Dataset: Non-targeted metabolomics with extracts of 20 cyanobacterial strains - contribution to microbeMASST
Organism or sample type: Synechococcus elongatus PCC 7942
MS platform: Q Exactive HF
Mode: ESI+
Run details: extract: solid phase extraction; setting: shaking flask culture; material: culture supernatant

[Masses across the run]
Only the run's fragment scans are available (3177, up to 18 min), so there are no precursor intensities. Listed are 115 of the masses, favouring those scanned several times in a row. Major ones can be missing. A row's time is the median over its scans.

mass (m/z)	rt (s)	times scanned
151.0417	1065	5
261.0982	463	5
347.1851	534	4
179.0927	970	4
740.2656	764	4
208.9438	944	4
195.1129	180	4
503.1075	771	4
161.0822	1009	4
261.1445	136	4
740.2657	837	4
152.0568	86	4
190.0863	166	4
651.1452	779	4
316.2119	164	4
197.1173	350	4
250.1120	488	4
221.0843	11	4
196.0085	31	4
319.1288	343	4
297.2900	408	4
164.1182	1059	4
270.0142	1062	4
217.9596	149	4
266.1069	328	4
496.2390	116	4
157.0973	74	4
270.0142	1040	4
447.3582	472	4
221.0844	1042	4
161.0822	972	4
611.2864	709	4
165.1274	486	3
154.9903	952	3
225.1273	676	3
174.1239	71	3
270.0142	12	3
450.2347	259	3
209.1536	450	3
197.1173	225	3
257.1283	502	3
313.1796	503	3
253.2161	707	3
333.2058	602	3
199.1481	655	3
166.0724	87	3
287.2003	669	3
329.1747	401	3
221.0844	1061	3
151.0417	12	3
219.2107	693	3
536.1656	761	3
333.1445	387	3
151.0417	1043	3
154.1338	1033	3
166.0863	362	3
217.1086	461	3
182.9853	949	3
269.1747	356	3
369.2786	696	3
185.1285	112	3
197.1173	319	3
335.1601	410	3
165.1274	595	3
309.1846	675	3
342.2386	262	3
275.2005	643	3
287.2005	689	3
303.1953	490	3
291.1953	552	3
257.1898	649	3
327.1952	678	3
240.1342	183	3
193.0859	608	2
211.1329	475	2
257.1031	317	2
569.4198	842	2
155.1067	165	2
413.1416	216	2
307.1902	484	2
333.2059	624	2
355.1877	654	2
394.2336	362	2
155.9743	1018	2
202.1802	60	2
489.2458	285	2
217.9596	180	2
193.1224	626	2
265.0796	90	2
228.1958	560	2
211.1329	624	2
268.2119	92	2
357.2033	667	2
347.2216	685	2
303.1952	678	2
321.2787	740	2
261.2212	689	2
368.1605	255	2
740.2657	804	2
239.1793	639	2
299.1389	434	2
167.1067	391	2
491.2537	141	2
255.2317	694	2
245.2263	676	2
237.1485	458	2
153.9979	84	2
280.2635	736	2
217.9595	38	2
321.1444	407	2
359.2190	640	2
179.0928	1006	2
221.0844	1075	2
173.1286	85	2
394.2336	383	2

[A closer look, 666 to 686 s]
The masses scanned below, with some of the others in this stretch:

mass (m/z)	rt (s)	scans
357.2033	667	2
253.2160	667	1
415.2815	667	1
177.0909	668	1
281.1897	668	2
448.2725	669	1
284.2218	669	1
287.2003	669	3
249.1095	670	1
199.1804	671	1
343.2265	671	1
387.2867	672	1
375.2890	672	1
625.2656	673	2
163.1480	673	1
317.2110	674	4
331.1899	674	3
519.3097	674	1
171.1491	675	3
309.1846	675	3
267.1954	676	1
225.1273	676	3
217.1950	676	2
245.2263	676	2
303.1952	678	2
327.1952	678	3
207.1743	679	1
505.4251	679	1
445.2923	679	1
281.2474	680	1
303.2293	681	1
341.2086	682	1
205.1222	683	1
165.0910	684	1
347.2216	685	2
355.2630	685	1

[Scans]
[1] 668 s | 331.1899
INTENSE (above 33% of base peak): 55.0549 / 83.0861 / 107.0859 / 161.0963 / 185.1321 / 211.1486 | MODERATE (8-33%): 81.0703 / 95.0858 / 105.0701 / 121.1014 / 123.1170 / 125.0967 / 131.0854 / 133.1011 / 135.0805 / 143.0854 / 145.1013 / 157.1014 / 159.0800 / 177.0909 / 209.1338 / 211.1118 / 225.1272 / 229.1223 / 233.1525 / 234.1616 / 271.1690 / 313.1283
Composition C20H27O4+; not identified further. (p = 0.96).
Peaks: 271.1690 C18H23O2+ loss of C2H4O2 | 234.1616 C15H22O2+• | 229.1223 C15H17O2+ loss of C5H10O2 | 225.1272 C16H17O+ loss of C4H10O3 | 211.1486 C16H19+ loss of C4H8O4 | 211.1118 C15H15O+ loss of C5H12O3 | 209.1338 C16H17+ loss of C4H10O4 | 185.1321 C14H17+ loss of C6H10O4 | 177.0909 C11H13O2+ loss of C9H14O2 | 161.0963 C11H13O+ loss of C9H14O3 | 159.0800 C11H11O+ loss of C9H16O3 | 157.1014 C12H13+ loss of C8H14O4 | 145.1013 C11H13+ loss of C9H14O4 | 143.0854 C11H11+ loss of C9H16O4 | 135.0805 C9H11O+ loss of C11H16O3 | 133.1011 C10H13+ loss of C10H14O4 | 131.0854 C10H11+ | 125.0967 C8H13O+ | 123.1170 C9H15+ | 121.1014 C9H13+ | 107.0859 C8H11+ | 105.0701 C8H9+ | 95.0858 C7H11+ | 83.0861 C6H11+ | 81.0703 C6H9+ | 55.0549 C4H7+

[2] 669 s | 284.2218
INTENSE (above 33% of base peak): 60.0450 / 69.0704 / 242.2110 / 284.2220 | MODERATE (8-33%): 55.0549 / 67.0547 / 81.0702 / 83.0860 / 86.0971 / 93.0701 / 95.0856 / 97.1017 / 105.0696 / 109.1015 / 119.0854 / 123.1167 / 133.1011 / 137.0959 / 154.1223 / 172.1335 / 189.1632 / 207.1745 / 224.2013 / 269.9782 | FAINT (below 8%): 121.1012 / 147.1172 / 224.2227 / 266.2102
Composition C16H30NO3+; not identified further. (p = 0.99).
Peaks: 284.2220 C16H30NO3+ precursor | 224.2013 C14H26NO+ loss of C2H4O2 | 207.1745 C14H23O+ loss of C2H7NO2 | 172.1335 C9H18NO2+ loss of C7H12O | 154.1223 C9H16NO+ loss of C7H14O2 | 147.1172 C11H15+ | 137.0959 C9H13O+ loss of C7H17NO2 | 133.1011 C10H13+ | 123.1167 C9H15+ loss of C7H15NO3 | 121.1012 C9H13+ loss of C7H17NO3 | 119.0854 C9H11+ | 109.1015 C8H13+ loss of C8H17NO3 | 105.0696 C8H9+ | 97.1017 C7H13+ loss of C9H17NO3 | 95.0856 C7H11+ loss of C9H19NO3 | 93.0701 C7H9+ loss of C9H21NO3 | 86.0971 C5H12N+ loss of C11H18O3 | 83.0860 C6H11+ | 81.0702 C6H9+ | 69.0704 C5H9+ | 67.0547 C5H7+ | 60.0450 C2H6NO+ | 55.0549 C4H7+

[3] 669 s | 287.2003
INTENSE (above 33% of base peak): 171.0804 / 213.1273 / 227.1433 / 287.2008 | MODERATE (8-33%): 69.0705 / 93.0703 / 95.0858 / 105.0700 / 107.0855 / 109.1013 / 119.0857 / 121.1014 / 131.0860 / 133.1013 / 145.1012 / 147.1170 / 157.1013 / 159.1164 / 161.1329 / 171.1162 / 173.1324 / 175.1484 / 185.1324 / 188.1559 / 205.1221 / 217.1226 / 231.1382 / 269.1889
Likely formula C19H26O2 ([M+H]+, ion C19H27O2+). (p = 0.83).
Peaks: 287.2008 C19H27O2+ precursor | 231.1382 C15H19O2+ loss of C4H8 | 227.1433 C16H19O+ loss of C3H8O | 217.1226 C14H17O2+ loss of C5H10 | 213.1273 C15H17O+ loss of C4H10O | 205.1221 C13H17O2+ loss of C6H10 | 188.1559 C14H20+• | 185.1324 C14H17+ loss of C5H10O2 | 175.1484 C13H19+ loss of C6H8O2 | 173.1324 C13H17+ loss of C6H10O2 | 171.0804 C12H11O+ loss of C7H16O | 161.1329 C12H17+ loss of C7H10O2 | 159.1164 C12H15+ loss of C7H12O2 | 157.1013 C12H13+ loss of C7H14O2 | 147.1170 C11H15+ loss of C8H12O2 | 145.1012 C11H13+ loss of C8H14O2 | 133.1013 C10H13+ loss of C9H14O2 | 131.0860 C10H11+ loss of C9H16O2 | 121.1014 C9H13+ loss of C10H14O2 | 119.0857 C9H11+ loss of C10H16O2 | 109.1013 C8H13+ loss of C11H14O2 | 107.0855 C8H11+ loss of C11H16O2 | 105.0700 C8H9+ loss of C11H18O2 | 95.0858 C7H11+ loss of C12H16O2 | 93.0703 C7H9+ loss of C12H18O2 | 69.0705 C5H9+
Candidates for C19H26O2 [M+H]+, with the chance of each: 19-Nor-4-hydroxyabieta-8,11,13-trien-7-one, CC(C)c1ccc2c(c1)C(=O)CC1C(C)(O)CCCC21C, p=0.15 | something else, p=0.85

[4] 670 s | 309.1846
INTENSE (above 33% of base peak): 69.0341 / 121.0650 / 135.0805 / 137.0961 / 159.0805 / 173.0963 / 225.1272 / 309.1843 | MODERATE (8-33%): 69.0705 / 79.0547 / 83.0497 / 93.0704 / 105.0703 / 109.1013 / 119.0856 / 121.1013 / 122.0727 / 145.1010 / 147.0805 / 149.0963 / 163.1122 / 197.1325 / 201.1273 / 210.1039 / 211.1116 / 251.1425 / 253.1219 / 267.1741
Composition C21H25O2+; not identified further. (p = 0.94).
Peaks: 309.1843 C21H25O2+ precursor | 267.1741 C19H23O+ loss of C2H2O | 225.1272 C16H17O+ loss of C5H8O | 211.1116 C15H15O+ loss of C6H10O | 210.1039 C15H14O+• | 201.1273 C14H17O+ loss of C7H8O | 197.1325 C15H17+ loss of C6H8O2 | 173.0963 C12H13O+ loss of C9H12O | 163.1122 C11H15O+ loss of C10H10O | 159.0805 C11H11O+ loss of C10H14O | 149.0963 C10H13O+ loss of C11H12O | 147.0805 C10H11O+ loss of C11H14O | 145.1010 C11H13+ loss of C10H12O2 | 137.0961 C9H13O+ loss of C12H12O | 135.0805 C9H11O+ loss of C12H14O | 122.0727 C8H10O+• | 121.1013 C9H13+ loss of C12H12O2 | 121.0650 C8H9O+ loss of C13H16O | 119.0856 C9H11+ loss of C12H14O2 | 109.1013 C8H13+ | 105.0703 C8H9+ | 93.0704 C7H9+ | 83.0497 C5H7O+ | 79.0547 C6H7+ | 69.0705 C5H9+ | 69.0341 C4H5O+

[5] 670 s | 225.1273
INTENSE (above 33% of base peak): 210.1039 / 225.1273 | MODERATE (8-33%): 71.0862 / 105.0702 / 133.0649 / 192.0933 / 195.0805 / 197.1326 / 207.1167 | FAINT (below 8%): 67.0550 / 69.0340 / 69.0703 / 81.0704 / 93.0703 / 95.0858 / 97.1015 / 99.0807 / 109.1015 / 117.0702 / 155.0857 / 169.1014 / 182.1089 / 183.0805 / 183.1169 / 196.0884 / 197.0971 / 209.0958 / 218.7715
Composition C16H17O+; not identified further. (p = 0.99).
Peaks: 225.1273 C16H17O+ precursor | 210.1039 C15H14O+• | 209.0958 C15H13O+ loss of CH4 | 207.1167 C16H15+ loss of H2O | 197.1326 C15H17+ loss of CO | 197.0971 C14H13O+ loss of C2H4 | 195.0805 C14H11O+ loss of C2H6 | 192.0933 C15H12+• | 183.1169 C14H15+ loss of C2H2O | 183.0805 C13H11O+ loss of C3H6 | 182.1089 C14H14+• | 169.1014 C13H13+ loss of C3H4O | 155.0857 C12H11+ loss of C4H6O | 133.0649 C9H9O+ loss of C7H8 | 117.0702 C9H9+ loss of C7H8O | 109.1015 C8H13+ loss of C8H4O | 105.0702 C8H9+ loss of C8H8O | 99.0807 C6H11O+ loss of C10H6 | 95.0858 C7H11+ loss of C9H6O | 93.0703 C7H9+ loss of C9H8O | 81.0704 C6H9+ loss of C10H8O | 71.0862 C5H11+ loss of C11H6O | 69.0703 C5H9+ loss of C11H8O | 69.0340 C4H5O+ loss of C12H12 | 67.0550 C5H7+ loss of C11H10O

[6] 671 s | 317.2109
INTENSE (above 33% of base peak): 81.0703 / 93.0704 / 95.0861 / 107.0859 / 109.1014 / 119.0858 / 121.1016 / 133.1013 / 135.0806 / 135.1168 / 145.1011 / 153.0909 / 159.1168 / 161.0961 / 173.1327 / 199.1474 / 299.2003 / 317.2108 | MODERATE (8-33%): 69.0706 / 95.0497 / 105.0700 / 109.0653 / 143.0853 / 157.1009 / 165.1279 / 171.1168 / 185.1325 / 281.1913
Likely formula C20H28O3 ([M+H]+, ion C20H29O3+). (p = 0.73).
Peaks: 317.2108 C20H29O3+ precursor | 281.1913 C20H25O+ loss of 2 H2O | 185.1325 C14H17+ loss of C6H12O3 | 173.1327 C13H17+ loss of C7H12O3 | 171.1168 C13H15+ loss of C7H14O3 | 165.1279 C11H17O+ loss of C9H12O2 | 161.0961 C11H13O+ loss of C9H16O2 | 159.1168 C12H15+ loss of C8H14O3 | 157.1009 C12H13+ loss of C8H16O3 | 153.0909 C9H13O2+ loss of C11H16O | 145.1011 C11H13+ loss of C9H16O3 | 143.0853 C11H11+ loss of C9H18O3 | 135.1168 C10H15+ loss of C10H14O3 | 135.0806 C9H11O+ loss of C11H18O2 | 133.1013 C10H13+ loss of C10H16O3 | 121.1016 C9H13+ loss of C11H16O3 | 119.0858 C9H11+ loss of C11H18O3 | 109.1014 C8H13+ | 109.0653 C7H9O+ | 107.0859 C8H11+ | 105.0700 C8H9+ | 95.0861 C7H11+ | 95.0497 C6H7O+ | 93.0704 C7H9+ | 81.0703 C6H9+ | 69.0706 C5H9+

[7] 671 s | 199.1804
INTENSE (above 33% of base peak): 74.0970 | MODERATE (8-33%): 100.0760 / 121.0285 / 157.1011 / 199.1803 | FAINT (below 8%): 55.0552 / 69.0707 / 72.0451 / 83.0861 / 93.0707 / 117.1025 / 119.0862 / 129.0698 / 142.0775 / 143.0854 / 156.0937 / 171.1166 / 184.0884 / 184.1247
Likely formula C11H22N2O ([M+H]+, ion C11H23N2O+). (p = 0.95). Likely class: Organic carbonic acids and derivatives.
Peaks: 199.1803 C11H23N2O+ precursor | 100.0760 C5H10NO+ loss of C6H13N | 83.0861 C6H11+ loss of C5H12N2O | 74.0970 C4H12N+ loss of C7H11NO | 72.0451 C3H6NO+ loss of C8H17N | 69.0707 C5H9+ loss of C6H14N2O | 55.0552 C4H7+ loss of C7H16N2O
Candidates for C11H22N2O [M+H]+, with the chance of each: 3-cyclohexyl-1,1-diethylurea, CCN(CC)C(=O)NC1CCCCC1, p=0.27 | something else, p=0.73

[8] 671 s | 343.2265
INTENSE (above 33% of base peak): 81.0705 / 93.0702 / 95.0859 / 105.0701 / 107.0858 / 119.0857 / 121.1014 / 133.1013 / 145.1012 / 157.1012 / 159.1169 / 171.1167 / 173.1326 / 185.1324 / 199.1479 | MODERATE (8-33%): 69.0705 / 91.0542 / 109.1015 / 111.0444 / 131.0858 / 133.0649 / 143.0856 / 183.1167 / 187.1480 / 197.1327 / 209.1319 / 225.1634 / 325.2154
Composition C22H31O3+; not identified further. (p = 1.00).
Peaks: 225.1634 C17H21+ loss of C5H10O3 | 199.1479 C15H19+ loss of C7H12O3 | 197.1327 C15H17+ loss of C7H14O3 | 187.1480 C14H19+ loss of C8H12O3 | 185.1324 C14H17+ loss of C8H14O3 | 183.1167 C14H15+ loss of C8H16O3 | 173.1326 C13H17+ loss of C9H14O3 | 171.1167 C13H15+ loss of C9H16O3 | 159.1169 C12H15+ loss of C10H16O3 | 157.1012 C12H13+ loss of C10H18O3 | 145.1012 C11H13+ loss of C11H18O3 | 143.0856 C11H11+ | 133.1013 C10H13+ | 133.0649 C9H9O+ | 131.0858 C10H11+ | 121.1014 C9H13+ | 119.0857 C9H11+ | 111.0444 C6H7O2+ | 109.1015 C8H13+ | 107.0858 C8H11+ | 105.0701 C8H9+ | 95.0859 C7H11+ | 93.0702 C7H9+ | 91.0542 C7H7+ | 81.0705 C6H9+ | 69.0705 C5H9+

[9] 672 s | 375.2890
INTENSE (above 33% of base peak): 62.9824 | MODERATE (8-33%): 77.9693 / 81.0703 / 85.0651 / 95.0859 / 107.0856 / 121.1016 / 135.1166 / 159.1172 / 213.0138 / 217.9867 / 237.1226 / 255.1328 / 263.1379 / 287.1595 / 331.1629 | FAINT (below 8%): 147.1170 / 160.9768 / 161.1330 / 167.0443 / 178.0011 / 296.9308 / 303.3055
By mass alone: 161.1330 C12H17+, 159.1172 C12H15+, 147.1170 C11H15+, 121.1016 C9H13+, 107.0856 C8H11+, 95.0859 C7H11+, 85.0651 C5H9O+, 81.0703 C6H9+.

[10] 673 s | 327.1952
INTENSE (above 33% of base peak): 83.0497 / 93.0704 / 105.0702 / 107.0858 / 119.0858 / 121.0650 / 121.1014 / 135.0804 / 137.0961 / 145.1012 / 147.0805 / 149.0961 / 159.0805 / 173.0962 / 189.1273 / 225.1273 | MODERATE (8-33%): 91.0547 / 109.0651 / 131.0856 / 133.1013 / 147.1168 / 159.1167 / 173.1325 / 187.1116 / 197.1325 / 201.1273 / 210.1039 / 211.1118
Composition C21H27O3+; not identified further. (p = 0.99).
Peaks: 225.1273 C16H17O+ loss of C5H10O2 | 211.1118 C15H15O+ loss of C6H12O2 | 210.1039 C15H14O+• | 201.1273 C14H17O+ loss of C7H10O2 | 197.1325 C15H17+ loss of C6H10O3 | 189.1273 C13H17O+ loss of C8H10O2 | 187.1116 C13H15O+ loss of C8H12O2 | 173.1325 C13H17+ loss of C8H10O3 | 173.0962 C12H13O+ loss of C9H14O2 | 159.1167 C12H15+ loss of C9H12O3 | 159.0805 C11H11O+ loss of C10H16O2 | 149.0961 C10H13O+ loss of C11H14O2 | 147.1168 C11H15+ loss of C10H12O3 | 147.0805 C10H11O+ loss of C11H16O2 | 145.1012 C11H13+ loss of C10H14O3 | 137.0961 C9H13O+ loss of C12H14O2 | 135.0804 C9H11O+ loss of C12H16O2 | 133.1013 C10H13+ loss of C11H14O3 | 131.0856 C10H11+ loss of C11H16O3 | 121.1014 C9H13+ | 121.0650 C8H9O+ | 119.0858 C9H11+ | 109.0651 C7H9O+ | 107.0858 C8H11+ | 105.0702 C8H9+ | 93.0704 C7H9+ | 91.0547 C7H7+ | 83.0497 C5H7O+

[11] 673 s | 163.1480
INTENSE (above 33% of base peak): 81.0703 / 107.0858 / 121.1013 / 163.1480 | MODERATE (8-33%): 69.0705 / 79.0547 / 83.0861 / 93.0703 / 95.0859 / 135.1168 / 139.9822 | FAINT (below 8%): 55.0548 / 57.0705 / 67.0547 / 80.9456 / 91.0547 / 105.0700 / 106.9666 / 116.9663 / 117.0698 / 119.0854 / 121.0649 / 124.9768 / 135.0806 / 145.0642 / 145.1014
Composition C12H19+; not identified further. (p = 1.00).
Peaks: 163.1480 C12H19+ precursor | 135.1168 C10H15+ loss of C2H4 | 121.1013 C9H13+ loss of C3H6 | 107.0858 C8H11+ loss of C4H8 | 105.0700 C8H9+ loss of C4H10 | 95.0859 C7H11+ loss of C5H8 | 93.0703 C7H9+ loss of C5H10 | 83.0861 C6H11+ loss of C6H8 | 81.0703 C6H9+ loss of C6H10 | 79.0547 C6H7+ loss of C6H12 | 69.0705 C5H9+ loss of C7H10 | 57.0705 C4H9+ loss of C8H10 | 55.0548 C4H7+ loss of C8H12

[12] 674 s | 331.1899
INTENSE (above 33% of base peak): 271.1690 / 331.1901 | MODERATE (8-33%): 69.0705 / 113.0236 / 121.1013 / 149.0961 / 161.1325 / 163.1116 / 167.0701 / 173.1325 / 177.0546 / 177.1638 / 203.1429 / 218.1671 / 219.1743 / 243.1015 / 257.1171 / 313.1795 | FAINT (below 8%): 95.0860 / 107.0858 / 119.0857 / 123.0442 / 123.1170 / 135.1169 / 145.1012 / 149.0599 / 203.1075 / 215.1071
Composition C20H27O4+; not identified further. (p = 0.99).
Peaks: 331.1901 C20H27O4+ precursor | 271.1690 C18H23O2+ loss of C2H4O2 | 257.1171 C16H17O3+ loss of C4H10O | 243.1015 C15H15O3+ loss of C5H12O | 219.1743 C15H23O+ loss of C5H4O3 | 218.1671 C15H22O+• | 215.1071 C14H15O2+ loss of C6H12O2 | 203.1429 C14H19O+ loss of C6H8O3 | 203.1075 C13H15O2+ loss of C7H12O2 | 177.1638 C13H21+ loss of C7H6O4 | 177.0546 C10H9O3+ loss of C10H18O | 173.1325 C13H17+ loss of C7H10O4 | 167.0701 C9H11O3+ loss of C11H16O | 163.1116 C11H15O+ loss of C9H12O3 | 161.1325 C12H17+ loss of C8H10O4 | 149.0961 C10H13O+ loss of C10H14O3 | 149.0599 C9H9O2+ loss of C11H18O2 | 145.1012 C11H13+ loss of C9H14O4 | 135.1169 C10H15+ loss of C10H12O4 | 123.1170 C9H15+ | 123.0442 C7H7O2+ | 121.1013 C9H13+ | 119.0857 C9H11+ | 113.0236 C5H5O3+ | 107.0858 C8H11+ | 95.0860 C7H11+ | 69.0705 C5H9+

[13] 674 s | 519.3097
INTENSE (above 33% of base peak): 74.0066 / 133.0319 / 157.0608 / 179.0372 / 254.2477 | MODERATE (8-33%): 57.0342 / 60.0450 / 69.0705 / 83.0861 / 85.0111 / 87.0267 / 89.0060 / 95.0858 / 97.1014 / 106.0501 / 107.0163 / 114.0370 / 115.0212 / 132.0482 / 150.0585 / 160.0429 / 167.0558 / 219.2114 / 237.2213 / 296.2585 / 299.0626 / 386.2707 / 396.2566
By mass alone: 157.0608 C6H9N2O3+, 106.0501 C3H8NO3+, 97.1014 C7H13+, 95.0858 C7H11+, 83.0861 C6H11+, 69.0705 C5H9+.

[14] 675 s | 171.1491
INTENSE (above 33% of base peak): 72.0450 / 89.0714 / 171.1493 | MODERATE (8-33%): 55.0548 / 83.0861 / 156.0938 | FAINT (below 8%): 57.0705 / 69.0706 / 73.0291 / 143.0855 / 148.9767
Likely formula C9H18N2O ([M+H]+, ion C9H19N2O+). (p = 0.89).
Peaks: 171.1493 C9H19N2O+ precursor | 89.0714 C3H9N2O+ loss of C6H10 | 83.0861 C6H11+ loss of C3H8N2O | 72.0450 C3H6NO+ loss of C6H13N | 69.0706 C5H9+ loss of C4H10N2O | 55.0548 C4H7+ loss of C5H12N2O
Candidates for C9H18N2O [M+H]+, with the chance of each: 3-Cyclohexyl-1,1-dimethylurea, CN(C)C(=O)NC1CCCCC1, p=0.28 | something else, p=0.72

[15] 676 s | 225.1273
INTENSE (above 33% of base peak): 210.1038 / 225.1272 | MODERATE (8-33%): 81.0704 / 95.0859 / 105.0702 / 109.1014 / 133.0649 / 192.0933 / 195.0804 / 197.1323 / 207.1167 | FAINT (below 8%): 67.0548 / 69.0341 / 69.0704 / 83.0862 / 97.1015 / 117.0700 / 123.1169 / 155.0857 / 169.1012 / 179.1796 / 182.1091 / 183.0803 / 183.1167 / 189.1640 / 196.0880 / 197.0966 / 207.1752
Composition C16H17O+; not identified further. (p = 0.99).
Peaks: 225.1272 C16H17O+ precursor | 210.1038 C15H14O+• | 207.1167 C16H15+ loss of H2O | 197.1323 C15H17+ loss of CO | 197.0966 C14H13O+ loss of C2H4 | 196.0880 C14H12O+• | 195.0804 C14H11O+ loss of C2H6 | 192.0933 C15H12+• | 183.1167 C14H15+ loss of C2H2O | 183.0803 C13H11O+ loss of C3H6 | 182.1091 C14H14+• | 169.1012 C13H13+ loss of C3H4O | 155.0857 C12H11+ loss of C4H6O | 133.0649 C9H9O+ loss of C7H8 | 117.0700 C9H9+ loss of C7H8O | 109.1014 C8H13+ loss of C8H4O | 105.0702 C8H9+ loss of C8H8O | 95.0859 C7H11+ loss of C9H6O | 83.0862 C6H11+ loss of C10H6O | 81.0704 C6H9+ loss of C10H8O | 69.0704 C5H9+ loss of C11H8O | 69.0341 C4H5O+ loss of C12H12 | 67.0548 C5H7+ loss of C11H10O

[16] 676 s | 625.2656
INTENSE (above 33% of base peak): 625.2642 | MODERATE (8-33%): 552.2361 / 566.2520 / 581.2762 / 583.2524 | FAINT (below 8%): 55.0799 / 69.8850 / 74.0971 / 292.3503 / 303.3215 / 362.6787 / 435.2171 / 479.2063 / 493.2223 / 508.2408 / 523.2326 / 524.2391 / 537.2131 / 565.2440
Best ion formula, uncertain: C35H37N4O7+. A better scan would help confirm this.

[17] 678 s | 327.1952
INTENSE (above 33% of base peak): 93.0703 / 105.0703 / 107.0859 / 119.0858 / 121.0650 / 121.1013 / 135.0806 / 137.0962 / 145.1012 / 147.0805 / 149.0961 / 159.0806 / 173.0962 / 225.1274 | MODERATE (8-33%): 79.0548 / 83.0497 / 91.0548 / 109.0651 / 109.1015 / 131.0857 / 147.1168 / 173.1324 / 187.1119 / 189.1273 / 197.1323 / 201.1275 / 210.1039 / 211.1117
Composition C21H27O3+; not identified further. (p = 0.99).
Peaks: 225.1274 C16H17O+ loss of C5H10O2 | 211.1117 C15H15O+ loss of C6H12O2 | 210.1039 C15H14O+• | 201.1275 C14H17O+ loss of C7H10O2 | 197.1323 C15H17+ loss of C6H10O3 | 189.1273 C13H17O+ loss of C8H10O2 | 187.1119 C13H15O+ loss of C8H12O2 | 173.1324 C13H17+ loss of C8H10O3 | 173.0962 C12H13O+ loss of C9H14O2 | 159.0806 C11H11O+ loss of C10H16O2 | 149.0961 C10H13O+ loss of C11H14O2 | 147.1168 C11H15+ loss of C10H12O3 | 147.0805 C10H11O+ loss of C11H16O2 | 145.1012 C11H13+ loss of C10H14O3 | 137.0962 C9H13O+ loss of C12H14O2 | 135.0806 C9H11O+ loss of C12H16O2 | 131.0857 C10H11+ loss of C11H16O3 | 121.1013 C9H13+ | 121.0650 C8H9O+ | 119.0858 C9H11+ | 109.1015 C8H13+ | 109.0651 C7H9O+ | 107.0859 C8H11+ | 105.0703 C8H9+ | 93.0703 C7H9+ | 91.0548 C7H7+ | 83.0497 C5H7O+ | 79.0548 C6H7+

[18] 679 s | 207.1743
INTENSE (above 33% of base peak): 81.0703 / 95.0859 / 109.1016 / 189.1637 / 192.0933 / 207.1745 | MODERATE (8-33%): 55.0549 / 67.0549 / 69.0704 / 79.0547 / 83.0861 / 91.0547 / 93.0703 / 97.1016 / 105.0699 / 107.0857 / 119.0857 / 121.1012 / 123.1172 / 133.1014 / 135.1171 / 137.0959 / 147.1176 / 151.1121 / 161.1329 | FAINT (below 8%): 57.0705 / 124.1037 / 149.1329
Composition C14H23O+; not identified further. (p = 1.00).
Peaks: 207.1745 C14H23O+ precursor | 189.1637 C14H21+ loss of H2O | 161.1329 C12H17+ loss of C2H6O | 151.1121 C10H15O+ loss of C4H8 | 149.1329 C11H17+ loss of C3H6O | 147.1176 C11H15+ loss of C3H8O | 137.0959 C9H13O+ loss of C5H10 | 135.1171 C10H15+ loss of C4H8O | 133.1014 C10H13+ loss of C4H10O | 123.1172 C9H15+ loss of C5H8O | 121.1012 C9H13+ loss of C5H10O | 119.0857 C9H11+ loss of C5H12O | 109.1016 C8H13+ loss of C6H10O | 107.0857 C8H11+ loss of C6H12O | 105.0699 C8H9+ loss of C6H14O | 97.1016 C7H13+ loss of C7H10O | 95.0859 C7H11+ loss of C7H12O | 93.0703 C7H9+ loss of C7H14O | 91.0547 C7H7+ loss of C7H16O | 83.0861 C6H11+ loss of C8H12O | 81.0703 C6H9+ loss of C8H14O | 79.0547 C6H7+ loss of C8H16O | 69.0704 C5H9+ loss of C9H14O | 67.0549 C5H7+ loss of C9H16O | 57.0705 C4H9+ loss of C10H14O | 55.0549 C4H7+ loss of C10H16O

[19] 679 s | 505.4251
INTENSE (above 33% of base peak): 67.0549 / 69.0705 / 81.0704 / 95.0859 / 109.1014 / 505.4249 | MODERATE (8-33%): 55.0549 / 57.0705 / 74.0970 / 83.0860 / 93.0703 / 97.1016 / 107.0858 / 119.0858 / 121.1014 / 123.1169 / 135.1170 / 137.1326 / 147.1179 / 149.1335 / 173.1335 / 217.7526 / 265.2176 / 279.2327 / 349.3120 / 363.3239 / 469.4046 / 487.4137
Composition C32H57O4+; not identified further. (p = 0.98).
Peaks: 505.4249 C32H57O4+ precursor | 469.4046 C32H53O2+ loss of 2 H2O | 349.3120 C23H41O2+ loss of C9H16O2 | 279.2327 C18H31O2+ | 265.2176 C17H29O2+ | 173.1335 C13H17+ | 149.1335 C11H17+ | 147.1179 C11H15+ | 137.1326 C10H17+ | 135.1170 C10H15+ | 123.1169 C9H15+ | 121.1014 C9H13+ | 119.0858 C9H11+ | 109.1014 C8H13+ | 107.0858 C8H11+ | 97.1016 C7H13+ | 95.0859 C7H11+ | 93.0703 C7H9+ | 83.0860 C6H11+ | 81.0704 C6H9+ | 69.0705 C5H9+ | 67.0549 C5H7+ | 57.0705 C4H9+ | 55.0549 C4H7+

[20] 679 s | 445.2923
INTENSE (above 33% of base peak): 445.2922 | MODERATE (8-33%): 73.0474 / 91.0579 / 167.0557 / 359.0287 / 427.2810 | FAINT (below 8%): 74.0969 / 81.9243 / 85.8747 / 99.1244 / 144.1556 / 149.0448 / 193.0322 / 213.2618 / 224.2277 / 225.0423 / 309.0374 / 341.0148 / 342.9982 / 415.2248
By mass alone: 149.0448 C5H9O5+, 74.0969 C4H12N+.

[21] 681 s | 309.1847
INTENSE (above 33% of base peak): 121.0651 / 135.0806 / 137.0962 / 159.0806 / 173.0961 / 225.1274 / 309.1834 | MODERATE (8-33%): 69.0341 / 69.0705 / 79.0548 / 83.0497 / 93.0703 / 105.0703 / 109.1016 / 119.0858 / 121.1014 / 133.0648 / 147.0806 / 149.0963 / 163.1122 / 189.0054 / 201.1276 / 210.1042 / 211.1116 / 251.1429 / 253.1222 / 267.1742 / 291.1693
Ranked ion formulas (unconfirmed): C21H25O2+ 0.89. Under C21H25O2+: fragment formulas: 267.1742 C19H23O+, 253.1222 C17H17O2+, 251.1429 C18H19O+, 225.1274 C16H17O+, 211.1116 C15H15O+, 201.1276 C14H17O+, 173.0961 C12H13O+, 163.1122 C11H15O+, 159.0806 C11H11O+, 149.0963 C10H13O+, 147.0806 C10H11O+, 137.0962 C9H13O+, 135.0806 C9H11O+, 133.0648 C9H9O+, 121.1014 C9H13+, 121.0651 C8H9O+, 119.0858 C9H11+, 109.1016 C8H13+, 105.0703 C8H9+, 93.0703 C7H9+, 83.0497 C5H7O+, 79.0548 C6H7+, 69.0705 C5H9+, 69.0341 C4H5O+. Losses from the precursor: C2H2O to 267.1742, C4H8 to 253.1222.

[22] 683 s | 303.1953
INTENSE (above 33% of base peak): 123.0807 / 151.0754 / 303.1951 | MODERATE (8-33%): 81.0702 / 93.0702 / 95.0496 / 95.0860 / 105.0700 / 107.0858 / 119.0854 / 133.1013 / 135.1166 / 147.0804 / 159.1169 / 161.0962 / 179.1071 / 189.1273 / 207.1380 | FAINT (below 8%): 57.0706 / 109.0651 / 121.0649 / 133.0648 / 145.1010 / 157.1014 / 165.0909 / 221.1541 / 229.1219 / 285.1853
Composition C19H27O3+; not identified further. (p = 1.00).
Peaks: 303.1951 C19H27O3+ precursor | 285.1853 C19H25O2+ loss of H2O | 229.1219 C15H17O2+ loss of C4H10O | 221.1541 C14H21O2+ loss of C5H6O | 207.1380 C13H19O2+ loss of C6H8O | 189.1273 C13H17O+ loss of C6H10O2 | 179.1071 C11H15O2+ loss of C8H12O | 165.0909 C10H13O2+ loss of C9H14O | 161.0962 C11H13O+ loss of C8H14O2 | 159.1169 C12H15+ loss of C7H12O3 | 157.1014 C12H13+ loss of C7H14O3 | 151.0754 C9H11O2+ loss of C10H16O | 147.0804 C10H11O+ loss of C9H16O2 | 145.1010 C11H13+ loss of C8H14O3 | 135.1166 C10H15+ loss of C9H12O3 | 133.1013 C10H13+ loss of C9H14O3 | 133.0648 C9H9O+ loss of C10H18O2 | 123.0807 C8H11O+ loss of C11H16O2 | 121.0649 C8H9O+ loss of C11H18O2 | 119.0854 C9H11+ loss of C10H16O3 | 109.0651 C7H9O+ loss of C12H18O2 | 107.0858 C8H11+ loss of C11H16O3 | 105.0700 C8H9+ loss of C11H18O3 | 95.0860 C7H11+ | 95.0496 C6H7O+ | 93.0702 C7H9+ | 81.0702 C6H9+ | 57.0706 C4H9+

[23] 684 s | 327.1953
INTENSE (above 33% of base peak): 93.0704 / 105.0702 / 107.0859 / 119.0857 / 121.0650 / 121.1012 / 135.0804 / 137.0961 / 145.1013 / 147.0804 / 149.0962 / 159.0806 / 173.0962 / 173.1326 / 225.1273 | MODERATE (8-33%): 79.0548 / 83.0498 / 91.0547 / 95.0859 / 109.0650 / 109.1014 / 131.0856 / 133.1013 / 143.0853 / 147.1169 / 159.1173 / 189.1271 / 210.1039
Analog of Exemestane (C=C1CC2C(CCC3(C)C(=O)CCC23)C2(C)C=CC(=O)C=C12); mass difference +30.0106, +CH2O. 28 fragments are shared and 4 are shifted. Formula C21H26O3, [M+H]+. Treat the relationship as a lead only.
Peaks: 225.1273 C16H17O+ loss of C5H10O2 | 189.1271 C13H17O+ loss of C8H10O2 | 173.0962 C12H13O+ loss of C9H14O2 | 159.0806 C11H11O+ loss of C10H16O2 | 149.0962 C10H13O+ loss of C11H14O2 | 147.1169 C11H15+ loss of C10H12O3 | 147.0804 C10H11O+ loss of C11H16O2 | 145.1013 C11H13+ loss of C10H14O3 | 143.0853 C11H11+ loss of C10H16O3 | 137.0961 C9H13O+ loss of C12H14O2 | 135.0804 C9H11O+ loss of C12H16O2 | 133.1013 C10H13+ loss of C11H14O3 | 131.0856 C10H11+ loss of C11H16O3 | 121.1012 C9H13+ | 121.0650 C8H9O+ | 119.0857 C9H11+ | 109.0650 C7H9O+ | 107.0859 C8H11+ | 105.0702 C8H9+ | 95.0859 C7H11+ | 93.0704 C7H9+ | 91.0547 C7H7+ | 79.0548 C6H7+

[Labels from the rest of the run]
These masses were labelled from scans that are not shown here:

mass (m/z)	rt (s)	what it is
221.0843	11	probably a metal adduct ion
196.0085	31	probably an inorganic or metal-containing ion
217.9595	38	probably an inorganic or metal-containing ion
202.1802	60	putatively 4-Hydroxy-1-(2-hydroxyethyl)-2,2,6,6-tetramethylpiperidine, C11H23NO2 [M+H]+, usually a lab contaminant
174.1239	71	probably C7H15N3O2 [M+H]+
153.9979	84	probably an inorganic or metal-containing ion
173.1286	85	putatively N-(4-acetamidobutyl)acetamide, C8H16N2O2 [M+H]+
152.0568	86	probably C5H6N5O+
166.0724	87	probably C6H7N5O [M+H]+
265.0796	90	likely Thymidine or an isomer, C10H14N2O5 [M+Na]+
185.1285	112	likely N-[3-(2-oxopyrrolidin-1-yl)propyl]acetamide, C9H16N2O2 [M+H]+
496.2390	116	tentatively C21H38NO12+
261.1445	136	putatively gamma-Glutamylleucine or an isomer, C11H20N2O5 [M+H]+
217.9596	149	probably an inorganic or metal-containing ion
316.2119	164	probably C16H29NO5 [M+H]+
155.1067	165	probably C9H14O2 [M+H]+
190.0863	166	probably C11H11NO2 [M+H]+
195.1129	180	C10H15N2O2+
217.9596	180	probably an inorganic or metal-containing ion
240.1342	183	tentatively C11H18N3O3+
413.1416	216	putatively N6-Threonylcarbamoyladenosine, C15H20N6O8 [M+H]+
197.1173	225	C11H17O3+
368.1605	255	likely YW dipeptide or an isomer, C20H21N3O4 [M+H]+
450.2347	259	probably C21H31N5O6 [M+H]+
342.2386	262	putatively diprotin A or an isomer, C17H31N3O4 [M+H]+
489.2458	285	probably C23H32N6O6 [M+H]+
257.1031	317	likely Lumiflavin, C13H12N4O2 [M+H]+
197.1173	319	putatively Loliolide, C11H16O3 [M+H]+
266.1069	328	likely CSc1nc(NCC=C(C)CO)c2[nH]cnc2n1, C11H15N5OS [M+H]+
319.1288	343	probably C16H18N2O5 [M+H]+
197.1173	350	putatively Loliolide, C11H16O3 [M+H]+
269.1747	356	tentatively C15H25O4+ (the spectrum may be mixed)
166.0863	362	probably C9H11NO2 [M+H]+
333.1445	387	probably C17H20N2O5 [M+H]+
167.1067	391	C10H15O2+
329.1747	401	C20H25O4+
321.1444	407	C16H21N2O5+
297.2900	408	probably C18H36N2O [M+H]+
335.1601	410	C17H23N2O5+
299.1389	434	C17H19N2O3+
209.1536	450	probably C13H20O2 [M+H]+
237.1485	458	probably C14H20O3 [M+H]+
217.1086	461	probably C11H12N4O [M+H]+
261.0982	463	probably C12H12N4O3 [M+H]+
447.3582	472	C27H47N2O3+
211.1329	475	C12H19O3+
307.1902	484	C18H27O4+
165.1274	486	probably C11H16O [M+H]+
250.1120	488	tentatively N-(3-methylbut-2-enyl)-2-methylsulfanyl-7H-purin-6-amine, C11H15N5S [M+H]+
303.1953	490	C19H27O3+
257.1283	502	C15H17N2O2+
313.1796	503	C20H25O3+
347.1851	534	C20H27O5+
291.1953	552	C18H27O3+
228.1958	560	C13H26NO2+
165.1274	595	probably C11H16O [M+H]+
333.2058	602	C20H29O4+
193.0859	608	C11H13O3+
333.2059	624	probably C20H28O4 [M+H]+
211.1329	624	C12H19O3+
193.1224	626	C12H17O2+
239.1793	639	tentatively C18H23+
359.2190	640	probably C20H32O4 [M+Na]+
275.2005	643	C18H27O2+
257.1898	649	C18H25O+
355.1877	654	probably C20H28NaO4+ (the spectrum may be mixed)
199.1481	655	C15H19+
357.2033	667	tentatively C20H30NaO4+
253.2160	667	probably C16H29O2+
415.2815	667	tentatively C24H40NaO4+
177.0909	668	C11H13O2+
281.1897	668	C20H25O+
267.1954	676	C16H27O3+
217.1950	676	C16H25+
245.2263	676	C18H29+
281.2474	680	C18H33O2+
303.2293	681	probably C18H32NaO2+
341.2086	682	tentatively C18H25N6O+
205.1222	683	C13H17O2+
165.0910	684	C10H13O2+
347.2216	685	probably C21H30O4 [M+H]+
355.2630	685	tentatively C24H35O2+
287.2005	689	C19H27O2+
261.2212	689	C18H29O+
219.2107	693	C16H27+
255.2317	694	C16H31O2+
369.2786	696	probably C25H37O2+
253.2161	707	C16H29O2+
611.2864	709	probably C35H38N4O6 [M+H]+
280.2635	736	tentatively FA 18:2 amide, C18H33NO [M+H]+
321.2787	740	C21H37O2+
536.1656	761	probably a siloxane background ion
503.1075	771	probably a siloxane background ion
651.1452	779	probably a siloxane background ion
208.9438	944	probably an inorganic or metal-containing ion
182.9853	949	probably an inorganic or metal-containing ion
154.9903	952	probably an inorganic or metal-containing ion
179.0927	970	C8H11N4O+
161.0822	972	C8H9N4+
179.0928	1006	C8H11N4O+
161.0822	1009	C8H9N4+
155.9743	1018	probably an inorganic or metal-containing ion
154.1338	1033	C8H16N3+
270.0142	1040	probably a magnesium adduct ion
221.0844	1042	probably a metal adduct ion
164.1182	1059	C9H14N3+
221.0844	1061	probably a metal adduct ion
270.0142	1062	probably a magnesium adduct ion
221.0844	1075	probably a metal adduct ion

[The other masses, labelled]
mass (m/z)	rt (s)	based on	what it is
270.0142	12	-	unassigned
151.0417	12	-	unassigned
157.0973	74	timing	probably [M+H-NH3]+ of the molecule that gives 174.1239 (C7H15N3O2)
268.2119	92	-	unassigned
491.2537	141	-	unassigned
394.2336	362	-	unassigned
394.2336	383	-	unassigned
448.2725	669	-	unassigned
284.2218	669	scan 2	C16H30NO3+
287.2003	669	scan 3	probably C19H26O2 [M+H]+
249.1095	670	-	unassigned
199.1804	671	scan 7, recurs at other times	probably C11H22N2O [M+H]+ (perhaps background, or a peak's tail)
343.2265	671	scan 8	C22H31O3+
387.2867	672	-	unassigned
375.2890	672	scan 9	unassigned
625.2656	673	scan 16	tentatively C35H37N4O7+
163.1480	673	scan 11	C12H19+
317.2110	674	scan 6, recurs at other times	probably C20H28O3 [M+H]+ (perhaps background, or a peak's tail)
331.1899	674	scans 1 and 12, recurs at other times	C20H27O4+ (perhaps background, or a peak's tail)
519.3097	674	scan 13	unassigned
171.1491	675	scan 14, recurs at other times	probably C9H18N2O [M+H]+ (perhaps background, or a peak's tail)
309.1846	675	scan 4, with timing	probably [M+H-H2O]+ of the molecule that gives 327.1952 (C21H26O3)
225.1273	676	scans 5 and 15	C16H17O+
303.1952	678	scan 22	C19H27O3+
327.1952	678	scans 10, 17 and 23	probably C21H26O3 [M+H]+
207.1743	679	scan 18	C14H23O+
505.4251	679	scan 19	C32H57O4+
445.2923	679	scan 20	unassigned
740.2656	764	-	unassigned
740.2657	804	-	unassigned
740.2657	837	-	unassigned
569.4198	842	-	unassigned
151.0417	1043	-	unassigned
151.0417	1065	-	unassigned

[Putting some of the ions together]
- At 71 s, 2 masses probably come from one molecule, C7H15N3O2: 174.1239 [M+H]+ and 157.0973 [M+H-NH3]+.
- At 678 s, 2 masses probably come from one molecule, C21H26O3: 327.1952 [M+H]+ and 309.1846 [M+H-H2O]+.